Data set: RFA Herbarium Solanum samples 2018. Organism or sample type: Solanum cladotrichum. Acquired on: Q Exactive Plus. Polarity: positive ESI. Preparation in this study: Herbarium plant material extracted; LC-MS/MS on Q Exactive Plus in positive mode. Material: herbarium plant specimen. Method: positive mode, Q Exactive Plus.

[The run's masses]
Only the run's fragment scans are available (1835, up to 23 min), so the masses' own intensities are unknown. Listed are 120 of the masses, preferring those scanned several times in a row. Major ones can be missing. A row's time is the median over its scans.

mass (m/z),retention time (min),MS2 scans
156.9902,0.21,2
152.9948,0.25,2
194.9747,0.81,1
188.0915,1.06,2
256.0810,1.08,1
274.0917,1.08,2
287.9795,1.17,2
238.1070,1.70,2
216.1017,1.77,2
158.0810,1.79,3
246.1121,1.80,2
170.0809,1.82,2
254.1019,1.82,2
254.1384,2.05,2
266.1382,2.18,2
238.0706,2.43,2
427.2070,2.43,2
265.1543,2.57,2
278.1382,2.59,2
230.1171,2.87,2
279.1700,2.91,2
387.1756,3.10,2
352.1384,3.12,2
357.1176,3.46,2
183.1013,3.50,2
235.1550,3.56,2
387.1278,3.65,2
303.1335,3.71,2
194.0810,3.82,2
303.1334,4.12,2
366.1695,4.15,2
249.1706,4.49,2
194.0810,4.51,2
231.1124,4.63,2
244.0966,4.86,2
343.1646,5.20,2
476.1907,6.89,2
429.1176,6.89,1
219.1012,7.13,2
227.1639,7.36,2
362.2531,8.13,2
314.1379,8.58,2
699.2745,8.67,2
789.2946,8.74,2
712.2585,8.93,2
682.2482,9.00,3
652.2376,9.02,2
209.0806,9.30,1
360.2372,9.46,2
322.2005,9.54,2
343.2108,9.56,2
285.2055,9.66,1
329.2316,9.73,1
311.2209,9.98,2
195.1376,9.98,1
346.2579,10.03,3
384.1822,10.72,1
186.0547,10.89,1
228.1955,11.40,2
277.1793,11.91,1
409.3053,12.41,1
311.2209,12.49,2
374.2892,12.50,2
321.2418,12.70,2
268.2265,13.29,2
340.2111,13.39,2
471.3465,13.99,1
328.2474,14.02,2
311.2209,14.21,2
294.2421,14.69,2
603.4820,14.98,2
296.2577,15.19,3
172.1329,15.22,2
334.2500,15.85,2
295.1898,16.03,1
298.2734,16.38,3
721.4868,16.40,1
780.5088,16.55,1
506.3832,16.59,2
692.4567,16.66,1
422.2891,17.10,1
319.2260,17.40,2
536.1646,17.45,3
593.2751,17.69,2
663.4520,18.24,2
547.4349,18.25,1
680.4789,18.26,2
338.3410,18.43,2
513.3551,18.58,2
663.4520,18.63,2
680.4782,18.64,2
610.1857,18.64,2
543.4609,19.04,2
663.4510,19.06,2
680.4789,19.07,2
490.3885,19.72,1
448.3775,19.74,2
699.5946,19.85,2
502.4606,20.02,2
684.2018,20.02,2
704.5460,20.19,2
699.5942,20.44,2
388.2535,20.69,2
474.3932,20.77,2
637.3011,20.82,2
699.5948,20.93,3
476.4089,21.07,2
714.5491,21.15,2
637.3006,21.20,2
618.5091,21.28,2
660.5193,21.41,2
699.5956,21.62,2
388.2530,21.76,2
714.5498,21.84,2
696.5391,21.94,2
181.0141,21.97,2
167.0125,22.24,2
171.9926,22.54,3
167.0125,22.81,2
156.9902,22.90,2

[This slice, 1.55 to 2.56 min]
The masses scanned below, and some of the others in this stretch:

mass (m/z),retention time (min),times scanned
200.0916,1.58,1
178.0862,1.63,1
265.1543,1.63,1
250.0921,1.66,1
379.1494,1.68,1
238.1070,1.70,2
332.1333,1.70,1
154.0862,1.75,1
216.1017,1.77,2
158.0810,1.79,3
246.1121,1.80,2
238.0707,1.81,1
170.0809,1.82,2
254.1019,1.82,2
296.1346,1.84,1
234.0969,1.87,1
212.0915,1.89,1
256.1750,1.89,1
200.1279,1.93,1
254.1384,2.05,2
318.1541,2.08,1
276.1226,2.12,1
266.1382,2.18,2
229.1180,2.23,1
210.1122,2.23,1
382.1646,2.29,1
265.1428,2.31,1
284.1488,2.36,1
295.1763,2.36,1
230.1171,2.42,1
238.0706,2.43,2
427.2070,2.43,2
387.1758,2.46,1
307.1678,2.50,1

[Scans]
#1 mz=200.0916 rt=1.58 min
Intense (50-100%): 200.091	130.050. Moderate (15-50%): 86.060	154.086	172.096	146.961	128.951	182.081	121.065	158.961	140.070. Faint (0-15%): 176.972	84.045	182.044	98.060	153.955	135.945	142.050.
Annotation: Ion formula C9H14NO4+; adduct and structure open. (p = 0.99).
Peak formulas, by exact mass:
  84.045: C4H6NO+ (loss of C5H8O3)
  86.060: C4H8NO+ (loss of C5H6O3)
  98.060: C5H8NO+ (loss of C4H6O3)
  121.065: C8H9O+ (loss of CH5NO3)
  130.050: C5H8NO3+ (loss of C4H6O)
  140.070: C7H10NO2+ (loss of C2H4O2)
  142.050: C6H8NO3+ (loss of C3H6O)
  154.086: C8H12NO2+ (loss of CH2O2)
  172.096: C8H14NO3+ (loss of CO)
  182.081: C9H12NO3+ (loss of H2O)
  200.091: precursor

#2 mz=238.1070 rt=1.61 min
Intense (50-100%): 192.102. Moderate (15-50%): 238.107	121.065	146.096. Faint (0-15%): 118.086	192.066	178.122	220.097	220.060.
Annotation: Likely formula C12H15NO4 ([M+H]+, ion C12H16NO4+). (p = 0.95). Likely class: Carboxylic acids and derivatives.
Peak formulas, by exact mass:
  118.086: C5H12NO2+ (loss of C7H4O2)
  121.065: C8H9O+ (loss of C4H7NO3)
  146.096: C10H12N+ (loss of C2H4O4)
  192.102: C11H14NO2+ (loss of CH2O2)
  238.107: precursor

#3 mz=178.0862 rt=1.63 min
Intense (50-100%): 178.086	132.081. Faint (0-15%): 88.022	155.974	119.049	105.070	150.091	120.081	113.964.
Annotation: Likely formula C10H11NO2 ([M+H]+, ion C10H12NO2+). (p = 0.92).
Possible structures for C10H11NO2 [M+H]+ (probability):
  11% 1,2,3,4-Tetrahydroisoquinoline-3-carboxylic acid, O=C(O)C1Cc2ccccc2CN1
  3% O=C(O)C1NCCc2ccccc21
  86% other
Peak formulas, by exact mass:
  119.049: C8H7O+ (loss of C2H5NO)
  132.081: C9H10N+ (loss of CH2O2)
  178.086: precursor

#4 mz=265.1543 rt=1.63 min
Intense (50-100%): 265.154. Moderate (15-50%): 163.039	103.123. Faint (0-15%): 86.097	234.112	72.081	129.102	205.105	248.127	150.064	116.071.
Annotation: Likely formula C14H20N2O3 ([M+H]+, ion C14H21N2O3+). (p = 0.96). Likely class: Cinnamic acids and derivatives.
Possible structures for C14H20N2O3 [M+H]+ (probability):
  11% CNCCCCNC(=O)C=Cc1ccc(O)c(O)c1 (in silico)
  9% N-(5-aminopentyl)-3-(3,4-dihydroxyphenyl)prop-2-enamide, NCCCCCNC(=O)C=Cc1ccc(O)c(O)c1 (in silico)
  80% other
Peak formulas, by exact mass:
  72.081: C4H10N+ (loss of C10H11NO3)
  86.097: C5H12N+ (loss of C9H9NO3)
  103.123: C5H15N2+ (loss of C9H6O3)
  129.102: C6H13N2O+ (loss of C8H8O2)
  163.039: C9H7O3+ (loss of C5H14N2)
  234.112: C13H16NO3+ (loss of CH5N)
  265.154: precursor

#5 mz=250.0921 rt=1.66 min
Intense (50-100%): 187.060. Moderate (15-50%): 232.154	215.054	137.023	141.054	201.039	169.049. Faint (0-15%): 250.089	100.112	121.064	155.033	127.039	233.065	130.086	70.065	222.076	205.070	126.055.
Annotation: Likely formula C9H12O7 ([M+NH4]+, ion C9H16NO7+). (p = 0.94).
Peak formulas, by exact mass:
  121.064: C8H9O+
  127.039: C6H7O3+ (loss of C3H9NO4)
  137.023: C7H5O3+
  141.054: C7H9O3+ (loss of C2H7NO4)
  155.033: C7H7O4+
  169.049: C8H9O4+
  187.060: C8H11O5+ (loss of CH5NO2)
  201.039: C8H9O6+
  215.054: C9H11O6+ (loss of H2O + NH3)
  233.065: C9H13O7+ (loss of NH3)

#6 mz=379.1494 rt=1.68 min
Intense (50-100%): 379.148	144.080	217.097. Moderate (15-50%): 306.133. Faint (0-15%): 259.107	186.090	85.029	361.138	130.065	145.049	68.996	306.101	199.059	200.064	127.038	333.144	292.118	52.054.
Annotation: Likely formula C18H22N2O7 ([M+H]+, ion C18H23N2O7+). (p = 0.99). Likely class: Indolonaphthyridine alkaloids.
Possible structures for C18H22N2O7 [M+H]+ (probability):
  20% O=C(O)C1Cc2c(n(C3OC(CO)C(O)C(O)C3O)c3ccccc23)CN1 (in silico)
  80% other
Peak formulas, by exact mass:
  85.029: C4H5O2+
  144.080: C10H10N+
  186.090: C12H12NO+ (loss of C6H11NO6)
  217.097: C12H13N2O2+ (loss of C6H10O5)
  259.107: C14H15N2O3+ (loss of C4H8O4)
  306.133: C16H20NO5+ (loss of C2H3NO2)
  361.138: C18H21N2O6+ (loss of H2O)
  379.148: precursor

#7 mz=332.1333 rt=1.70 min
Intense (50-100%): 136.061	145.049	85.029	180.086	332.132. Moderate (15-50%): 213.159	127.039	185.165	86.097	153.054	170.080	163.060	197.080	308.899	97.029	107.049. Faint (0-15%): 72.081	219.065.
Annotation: Ion formula C14H22NO8+; adduct and structure open. (p = 0.99).
Peak formulas, by exact mass:
  85.029: C4H5O2+
  97.029: C5H5O2+
  107.049: C7H7O+
  127.039: C6H7O3+
  145.049: C6H9O4+ (loss of C8H13NO4)
  153.054: C8H9O3+ (loss of C6H13NO5)
  163.060: C6H11O5+ (loss of C8H11NO3)
  170.080: C8H12NO3+ (loss of C6H10O5)
  180.086: C6H14NO5+ (loss of C8H8O3)
  197.080: C10H13O4+ (loss of C4H9NO4)
  219.065: C12H11O4+
  332.132: precursor

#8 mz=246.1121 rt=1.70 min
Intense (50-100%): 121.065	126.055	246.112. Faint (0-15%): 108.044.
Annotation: Best ion formula, uncertain: C14H16NO3+. (p = 0.83).
Peak formulas, by exact mass:
  108.044: C6H6NO+ (loss of C8H10O2)
  121.065: C8H9O+ (loss of C6H7NO2)
  126.055: C6H8NO2+ (loss of C8H8O)
  246.112: precursor

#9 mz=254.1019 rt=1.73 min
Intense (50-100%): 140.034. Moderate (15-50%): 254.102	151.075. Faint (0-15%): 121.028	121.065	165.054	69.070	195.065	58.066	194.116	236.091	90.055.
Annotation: Likely formula C12H15NO5 ([M+H]+, ion C12H16NO5+). (p = 0.74).
Possible structures for C12H15NO5 [M+H]+ (probability):
  4% O=C(O)CCCCCOC(=O)c1cccnc1O (in silico)
  4% CC(C)CC(OC(=O)c1cccnc1O)C(=O)O (in silico)
  3% CC(CCCC(=O)O)OC(=O)c1cccnc1O (in silico)
  89% other
Peak formulas, by exact mass:
  69.070: C5H9+ (loss of C7H7NO5)
  121.028: C7H5O2+ (loss of C5H11NO3)
  121.065: C8H9O+ (loss of C4H7NO4)
  140.034: C6H6NO3+ (loss of C6H10O2)
  151.075: C9H11O2+ (loss of C3H5NO3)
  165.054: C9H9O3+ (loss of C3H7NO2)
  254.102: precursor

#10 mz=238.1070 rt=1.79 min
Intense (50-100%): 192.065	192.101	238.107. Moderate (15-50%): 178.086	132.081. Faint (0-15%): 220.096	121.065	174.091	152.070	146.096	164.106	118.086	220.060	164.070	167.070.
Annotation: Likely formula C12H15NO4 ([M+H]+, ion C12H16NO4+). (p = 0.92). Likely class: Carboxylic acids and derivatives. A better scan would help confirm this.
Peak formulas, by exact mass:
  121.065: C8H9O+ (loss of C4H7NO3)
  132.081: C9H10N+ (loss of C3H6O4)
  152.070: C8H10NO2+ (loss of C4H6O2)
  174.091: C11H12NO+ (loss of CH2O2 + H2O)
  178.086: C10H12NO2+ (loss of C2H4O2)
  192.065: C10H10NO3+ (loss of C2H6O)
  192.101: C11H14NO2+ (loss of CH2O2)
  220.096: C12H14NO3+ (loss of H2O)
  238.107: precursor

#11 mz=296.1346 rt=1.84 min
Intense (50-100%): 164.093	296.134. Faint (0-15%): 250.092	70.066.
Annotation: Likely formula C12H17N5O4 ([M+H]+, ion C12H18N5O4+). (p = 0.92). Likely class: Purine nucleosides.
Possible structures for C12H17N5O4 [M+H]+ (probability):
  34% N6,N6-Dimethyladenosine, CN(C)c1ncnc2c1ncn2C1OC(CO)C(O)C1O
  4% n6-ethyladenosine, CCNc1ncnc2c1ncn2C1OC(CO)C(O)C1O
  4% CNc1nc(C)nc2c1ncn2C1OC(CO)C(O)C1O
  58% other
Peak formulas, by exact mass:
  164.093: C7H10N5+ (loss of C5H8O4)
  296.134: precursor

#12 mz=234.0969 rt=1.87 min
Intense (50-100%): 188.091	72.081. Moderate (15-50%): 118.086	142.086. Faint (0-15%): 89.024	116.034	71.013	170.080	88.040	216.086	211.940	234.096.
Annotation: Likely formula C9H15NO6 ([M+H]+, ion C9H16NO6+). (p = 1.00). Likely class: Carboxylic acids and derivatives.
Possible structures for C9H15NO6 [M+H]+ (probability):
  45% CC(C)C(NC(=O)CC(O)C(=O)O)C(=O)O
  26% CC(C)C(NC(=O)C(O)CC(=O)O)C(=O)O
  29% other
Peak formulas, by exact mass:
  71.013: C3H3O2+ (loss of C6H13NO4)
  72.081: C4H10N+ (loss of C5H6O6)
  89.024: C3H5O3+ (loss of C6H11NO3)
  116.034: C4H6NO3+ (loss of C5H10O3)
  118.086: C5H12NO2+ (loss of C4H4O4)
  142.086: C7H12NO2+ (loss of C2H4O4)
  188.091: C8H14NO4+ (loss of CH2O2)
  234.096: precursor

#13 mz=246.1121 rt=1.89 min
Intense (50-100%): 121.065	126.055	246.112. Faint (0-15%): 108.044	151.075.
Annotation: Best ion formula, uncertain: C14H16NO3+. (p = 0.83).
Peak formulas, by exact mass:
  108.044: C6H6NO+ (loss of C8H10O2)
  121.065: C8H9O+ (loss of C6H7NO2)
  126.055: C6H8NO2+ (loss of C8H8O)
  246.112: precursor

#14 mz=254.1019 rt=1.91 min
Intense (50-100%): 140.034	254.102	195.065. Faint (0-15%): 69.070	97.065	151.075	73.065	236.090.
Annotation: Likely formula C12H15NO5 ([M+H]+, ion C12H16NO5+). (p = 0.84).
Peak formulas, by exact mass:
  69.070: C5H9+ (loss of C7H7NO5)
  97.065: C6H9O+ (loss of C6H7NO4)
  140.034: C6H6NO3+ (loss of C6H10O2)
  195.065: C10H11O4+ (loss of C2H5NO)
  254.102: precursor

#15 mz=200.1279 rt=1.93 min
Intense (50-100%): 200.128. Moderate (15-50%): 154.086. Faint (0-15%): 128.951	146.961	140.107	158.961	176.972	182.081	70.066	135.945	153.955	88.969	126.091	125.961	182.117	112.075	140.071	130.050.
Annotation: Ion formula C10H18NO3+; adduct and structure open. (p = 0.98).
Peak formulas, by exact mass:
  70.066: C4H8N+ (loss of C6H10O3)
  140.107: C8H14NO+ (loss of C2H4O2)
  154.086: C8H12NO2+ (loss of C2H6O)
  200.128: precursor

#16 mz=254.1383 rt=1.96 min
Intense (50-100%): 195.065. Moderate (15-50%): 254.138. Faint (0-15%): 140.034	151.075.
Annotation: Likely formula C13H20NO4 ([M]+, ion C13H20NO4+). (p = 0.80).
Possible structures for C13H20NO4 [M]+ (probability):
  17% 2-(4-hydroxy-3-methoxybenzoyl)oxyethyl-trimethylazanium, COc1cc(C(=O)OCC[N+](C)(C)C)ccc1O (in silico)
  83% other
Peak formulas, by exact mass:
  140.034: C6H6NO3+ (loss of C7H14O)
  195.065: C10H11O4+ (loss of C3H9N)
  254.138: precursor

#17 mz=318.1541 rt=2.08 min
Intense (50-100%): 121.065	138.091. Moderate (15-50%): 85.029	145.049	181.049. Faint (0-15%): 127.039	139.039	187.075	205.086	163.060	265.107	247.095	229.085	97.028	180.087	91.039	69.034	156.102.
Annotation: Ion formula C14H24NO7+; adduct and structure open. (p = 1.00). Likely class: Organooxygen compounds.
Peak formulas, by exact mass:
  85.029: C4H5O2+
  91.039: C3H7O3+
  97.028: C5H5O2+
  121.065: C8H9O+ (loss of C6H15NO6)
  127.039: C6H7O3+ (loss of C8H17NO4)
  139.039: C7H7O3+ (loss of C7H17NO4)
  145.049: C6H9O4+ (loss of C8H15NO3)
  163.060: C6H11O5+ (loss of C8H13NO2)
  180.087: C6H14NO5+ (loss of C8H10O2)
  187.075: C12H11O2+
  205.086: C12H13O3+
  229.085: C14H13O3+
  247.095: C14H15O4+
  265.107: C14H17O5+ (loss of 2 H2O + NH3)

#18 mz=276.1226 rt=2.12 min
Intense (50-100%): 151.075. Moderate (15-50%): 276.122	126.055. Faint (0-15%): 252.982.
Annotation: Likely formula C15H17NO4 ([M+H]+, ion C15H18NO4+). (p = 0.85).
Possible structures for C15H17NO4 [M+H]+ (probability):
  12% 4-[2-(4-hydroxy-3-methoxyphenyl)ethylamino]benzene-1,2-diol, COc1cc(CCNc2ccc(O)c(O)c2)ccc1O
  88% other
Peak formulas, by exact mass:
  126.055: C6H8NO2+ (loss of C9H10O2)
  151.075: C9H11O2+ (loss of C6H7NO2)
  276.122: precursor

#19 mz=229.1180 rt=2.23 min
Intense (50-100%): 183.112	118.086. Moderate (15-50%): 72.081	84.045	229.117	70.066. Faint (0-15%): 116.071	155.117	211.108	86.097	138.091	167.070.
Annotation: Ion formula C10H17N2O4+; adduct and structure open. (p = 1.00). Likely class: Carboxylic acids and derivatives.
Possible structures for C10H16N2O4 [M+H]+ (probability):
  29% Pyroglutamylvaline, CC(C)C(NC(=O)C1CCC(=O)N1)C(=O)O
  7% 3-(3,6-dioxo-5-propan-2-ylpiperazin-2-yl)propanoic acid, CC(C)C1NC(=O)C(CCC(=O)O)NC1=O
  64% other
Peak formulas, by exact mass:
  70.066: C4H8N+ (loss of C6H9NO4)
  72.081: C4H10N+ (loss of C6H7NO4)
  84.045: C4H6NO+ (loss of C6H11NO3)
  116.071: C5H10NO2+ (loss of C5H7NO2)
  118.086: C5H12NO2+ (loss of C5H5NO2)
  183.112: C9H15N2O2+ (loss of CH2O2)
  229.117: precursor

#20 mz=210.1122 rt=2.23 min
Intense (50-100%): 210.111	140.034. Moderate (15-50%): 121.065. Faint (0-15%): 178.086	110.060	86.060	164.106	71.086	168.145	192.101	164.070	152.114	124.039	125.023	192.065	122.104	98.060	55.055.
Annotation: Likely formula C11H15NO3 ([M+H]+, ion C11H16NO3+). (p = 0.90). Likely class: Pyridines and derivatives.
Possible structures for C11H15NO3 [M+H]+ (probability):
  14% CC(C)CCOC(=O)c1cccnc1O (in silico)
  4% CCC(C)COC(=O)c1cccnc1O (in silico)
  3% CC(C)C(C)OC(=O)c1cccnc1O (in silico)
  79% other
Peak formulas, by exact mass:
  71.086: C5H11+ (loss of C6H5NO3)
  86.060: C4H8NO+ (loss of C7H8O2)
  110.060: C6H8NO+ (loss of C5H8O2)
  121.065: C8H9O+ (loss of C3H7NO2)
  124.039: C6H6NO2+ (loss of C5H10O)
  140.034: C6H6NO3+ (loss of C5H10)
  164.070: C9H10NO2+ (loss of C2H6O)
  164.106: C10H14NO+ (loss of CH2O2)
  178.086: C10H12NO2+ (loss of CH4O)
  192.101: C11H14NO2+ (loss of H2O)
  210.111: precursor

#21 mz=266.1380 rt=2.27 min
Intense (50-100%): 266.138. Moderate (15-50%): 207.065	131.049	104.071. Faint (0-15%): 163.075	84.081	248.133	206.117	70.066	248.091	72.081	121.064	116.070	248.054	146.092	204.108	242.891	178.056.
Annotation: Ion formula C14H20NO4+; adduct and structure open. (p = 0.96).
Peak formulas, by exact mass:
  70.066: C4H8N+ (loss of C10H12O4)
  72.081: C4H10N+ (loss of C10H10O4)
  84.081: C5H10N+ (loss of C9H10O4)
  104.071: C4H10NO2+ (loss of C10H10O2)
  116.070: C5H10NO2+ (loss of C9H10O2)
  121.064: C8H9O+ (loss of C6H11NO3)
  131.049: C9H7O+ (loss of C5H13NO3)
  163.075: C10H11O2+ (loss of C4H9NO2)
  206.117: C12H16NO2+ (loss of C2H4O2)
  207.065: C11H11O4+ (loss of C3H9N)
  266.138: precursor

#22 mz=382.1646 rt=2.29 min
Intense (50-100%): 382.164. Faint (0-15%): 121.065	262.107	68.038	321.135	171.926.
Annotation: Likely formula C22H23NO5 ([M+H]+, ion C22H24NO5+). (p = 0.77).
Peak formulas, by exact mass:
  121.065: C8H9O+
  262.107: C14H16NO4+ (loss of C8H8O)
  321.135: C20H19NO3+•
  382.164: precursor

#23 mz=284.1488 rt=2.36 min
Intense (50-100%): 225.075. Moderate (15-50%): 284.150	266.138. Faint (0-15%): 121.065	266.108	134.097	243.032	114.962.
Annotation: Likely formula C14H22NO5 ([M]+, ion C14H22NO5+). (p = 0.91). Likely class: Benzene and substituted derivatives.
Possible structures for C14H22NO5 [M]+ (probability):
  23% COc1cc(C(=O)OCC[N+](C)(C)C)cc(OC)c1O (in silico)
  77% other
Peak formulas, by exact mass:
  225.075: C11H13O5+ (loss of C3H9N)
  266.138: C14H20NO4+ (loss of H2O)
  284.150: precursor

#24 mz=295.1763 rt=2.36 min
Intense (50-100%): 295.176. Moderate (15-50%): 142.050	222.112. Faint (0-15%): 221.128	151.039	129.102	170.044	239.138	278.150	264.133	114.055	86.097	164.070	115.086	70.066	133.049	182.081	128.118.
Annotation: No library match. Tentative formulas, best first: C14H23N4O3+ 0.86. If right, neutral C14H22N4O3, [M+H]+. If C14H23N4O3+: assigned product ions: 278.150 C14H20N3O3+, 239.138 C12H19N2O3+, 222.112 C12H16NO3+, 221.128 C12H17N2O2+, 182.081 C9H12NO3+, 164.070 C9H10NO2+, 151.039 C8H7O3+, 142.050 C6H8NO3+, 129.102 C6H13N2O+, 128.118 C6H14N3+, 115.086 C5H11N2O+, 114.055 C5H8NO2+, 86.097 C5H12N+, 70.066 C4H8N+. Precursor loses NH3 to 278.150.

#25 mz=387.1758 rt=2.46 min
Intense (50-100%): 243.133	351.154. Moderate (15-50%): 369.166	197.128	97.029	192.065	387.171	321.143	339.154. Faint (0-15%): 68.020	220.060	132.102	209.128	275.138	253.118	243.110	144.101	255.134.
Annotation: Best ion formula, uncertain: C17H27N2O8+. (p = 0.64).
Peak formulas, by exact mass:
  97.029: C5H5O2+
  132.102: C6H14NO2+
  144.101: C7H14NO2+
  192.065: C10H10NO3+ (loss of C7H17NO5)
  197.128: C10H17N2O2+ (loss of C7H10O6)
  209.128: C11H17N2O2+ (loss of C6H10O6)
  243.133: C11H19N2O4+ (loss of C6H8O4)
  253.118: C12H17N2O4+ (loss of C5H10O4)
  255.134: C12H19N2O4+ (loss of C5H8O4)
  339.154: C16H23N2O6+ (loss of CH4O2)
  351.154: C17H23N2O6+ (loss of 2 H2O)
  369.166: C17H25N2O7+ (loss of H2O)
  387.171: precursor

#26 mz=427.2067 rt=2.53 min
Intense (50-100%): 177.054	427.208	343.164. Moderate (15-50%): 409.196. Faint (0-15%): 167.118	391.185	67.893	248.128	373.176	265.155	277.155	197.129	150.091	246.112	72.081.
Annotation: Likely formula C20H30N2O8 ([M+H]+, ion C20H31N2O8+). (p = 0.97).
Possible structures for C20H30N2O8 [M+H]+ (probability):
  22% COc1cc(C=CC(=O)NCCCCNCC(=O)C(O)C(O)C(O)CO)ccc1O (in silico)
  78% other
Peak formulas, by exact mass:
  167.118: C9H15N2O+
  177.054: C10H9O3+
  248.128: C14H18NO3+ (loss of C6H13NO5)
  265.155: C14H21N2O3+ (loss of C6H10O5)
  277.155: C15H21N2O3+ (loss of C5H10O5)
  343.164: C19H23N2O4+
  373.176: C20H25N2O5+ (loss of 3 H2O)
  391.185: C20H27N2O6+ (loss of 2 H2O)
  409.196: C20H29N2O7+ (loss of H2O)
  427.208: precursor

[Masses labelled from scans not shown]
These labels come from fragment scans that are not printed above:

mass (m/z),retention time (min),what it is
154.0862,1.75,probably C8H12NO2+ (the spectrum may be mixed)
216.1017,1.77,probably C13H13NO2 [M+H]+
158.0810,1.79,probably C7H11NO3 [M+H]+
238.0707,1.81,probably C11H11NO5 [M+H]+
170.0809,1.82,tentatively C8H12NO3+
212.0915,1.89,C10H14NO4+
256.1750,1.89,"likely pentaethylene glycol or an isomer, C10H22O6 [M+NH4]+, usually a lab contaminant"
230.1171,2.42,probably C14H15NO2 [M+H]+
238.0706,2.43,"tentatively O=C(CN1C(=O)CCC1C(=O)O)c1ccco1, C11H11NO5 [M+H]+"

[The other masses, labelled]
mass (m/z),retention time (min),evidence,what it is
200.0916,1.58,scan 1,C9H14NO4+
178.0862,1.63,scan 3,probably C10H11NO2 [M+H]+
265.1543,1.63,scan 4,probably C14H20N2O3 [M+H]+
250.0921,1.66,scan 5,probably C9H12O7 [M+NH4]+
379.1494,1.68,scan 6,probably C18H22N2O7 [M+H]+
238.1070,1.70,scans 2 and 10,probably C12H15NO4 [M+H]+
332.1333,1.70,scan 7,C14H22NO8+
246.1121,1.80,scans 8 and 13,tentatively C14H16NO3+
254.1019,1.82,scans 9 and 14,probably C12H15NO5 [M+H]+
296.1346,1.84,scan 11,probably C12H17N5O4 [M+H]+
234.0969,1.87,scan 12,probably C9H15NO6 [M+H]+
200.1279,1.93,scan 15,C10H18NO3+
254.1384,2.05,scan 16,probably C13H20NO4 [M]+
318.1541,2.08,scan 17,C14H24NO7+
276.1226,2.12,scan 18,probably C15H17NO4 [M+H]+
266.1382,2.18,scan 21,C14H20NO4+
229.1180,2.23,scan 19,C10H17N2O4+
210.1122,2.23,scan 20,probably C11H15NO3 [M+H]+
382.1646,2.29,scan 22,probably C22H23NO5 [M+H]+
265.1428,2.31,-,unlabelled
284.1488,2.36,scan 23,probably C14H22NO5 [M]+
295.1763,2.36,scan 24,unlabelled
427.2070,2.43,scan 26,probably C20H30N2O8 [M+H]+
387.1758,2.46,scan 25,tentatively C17H27N2O8+
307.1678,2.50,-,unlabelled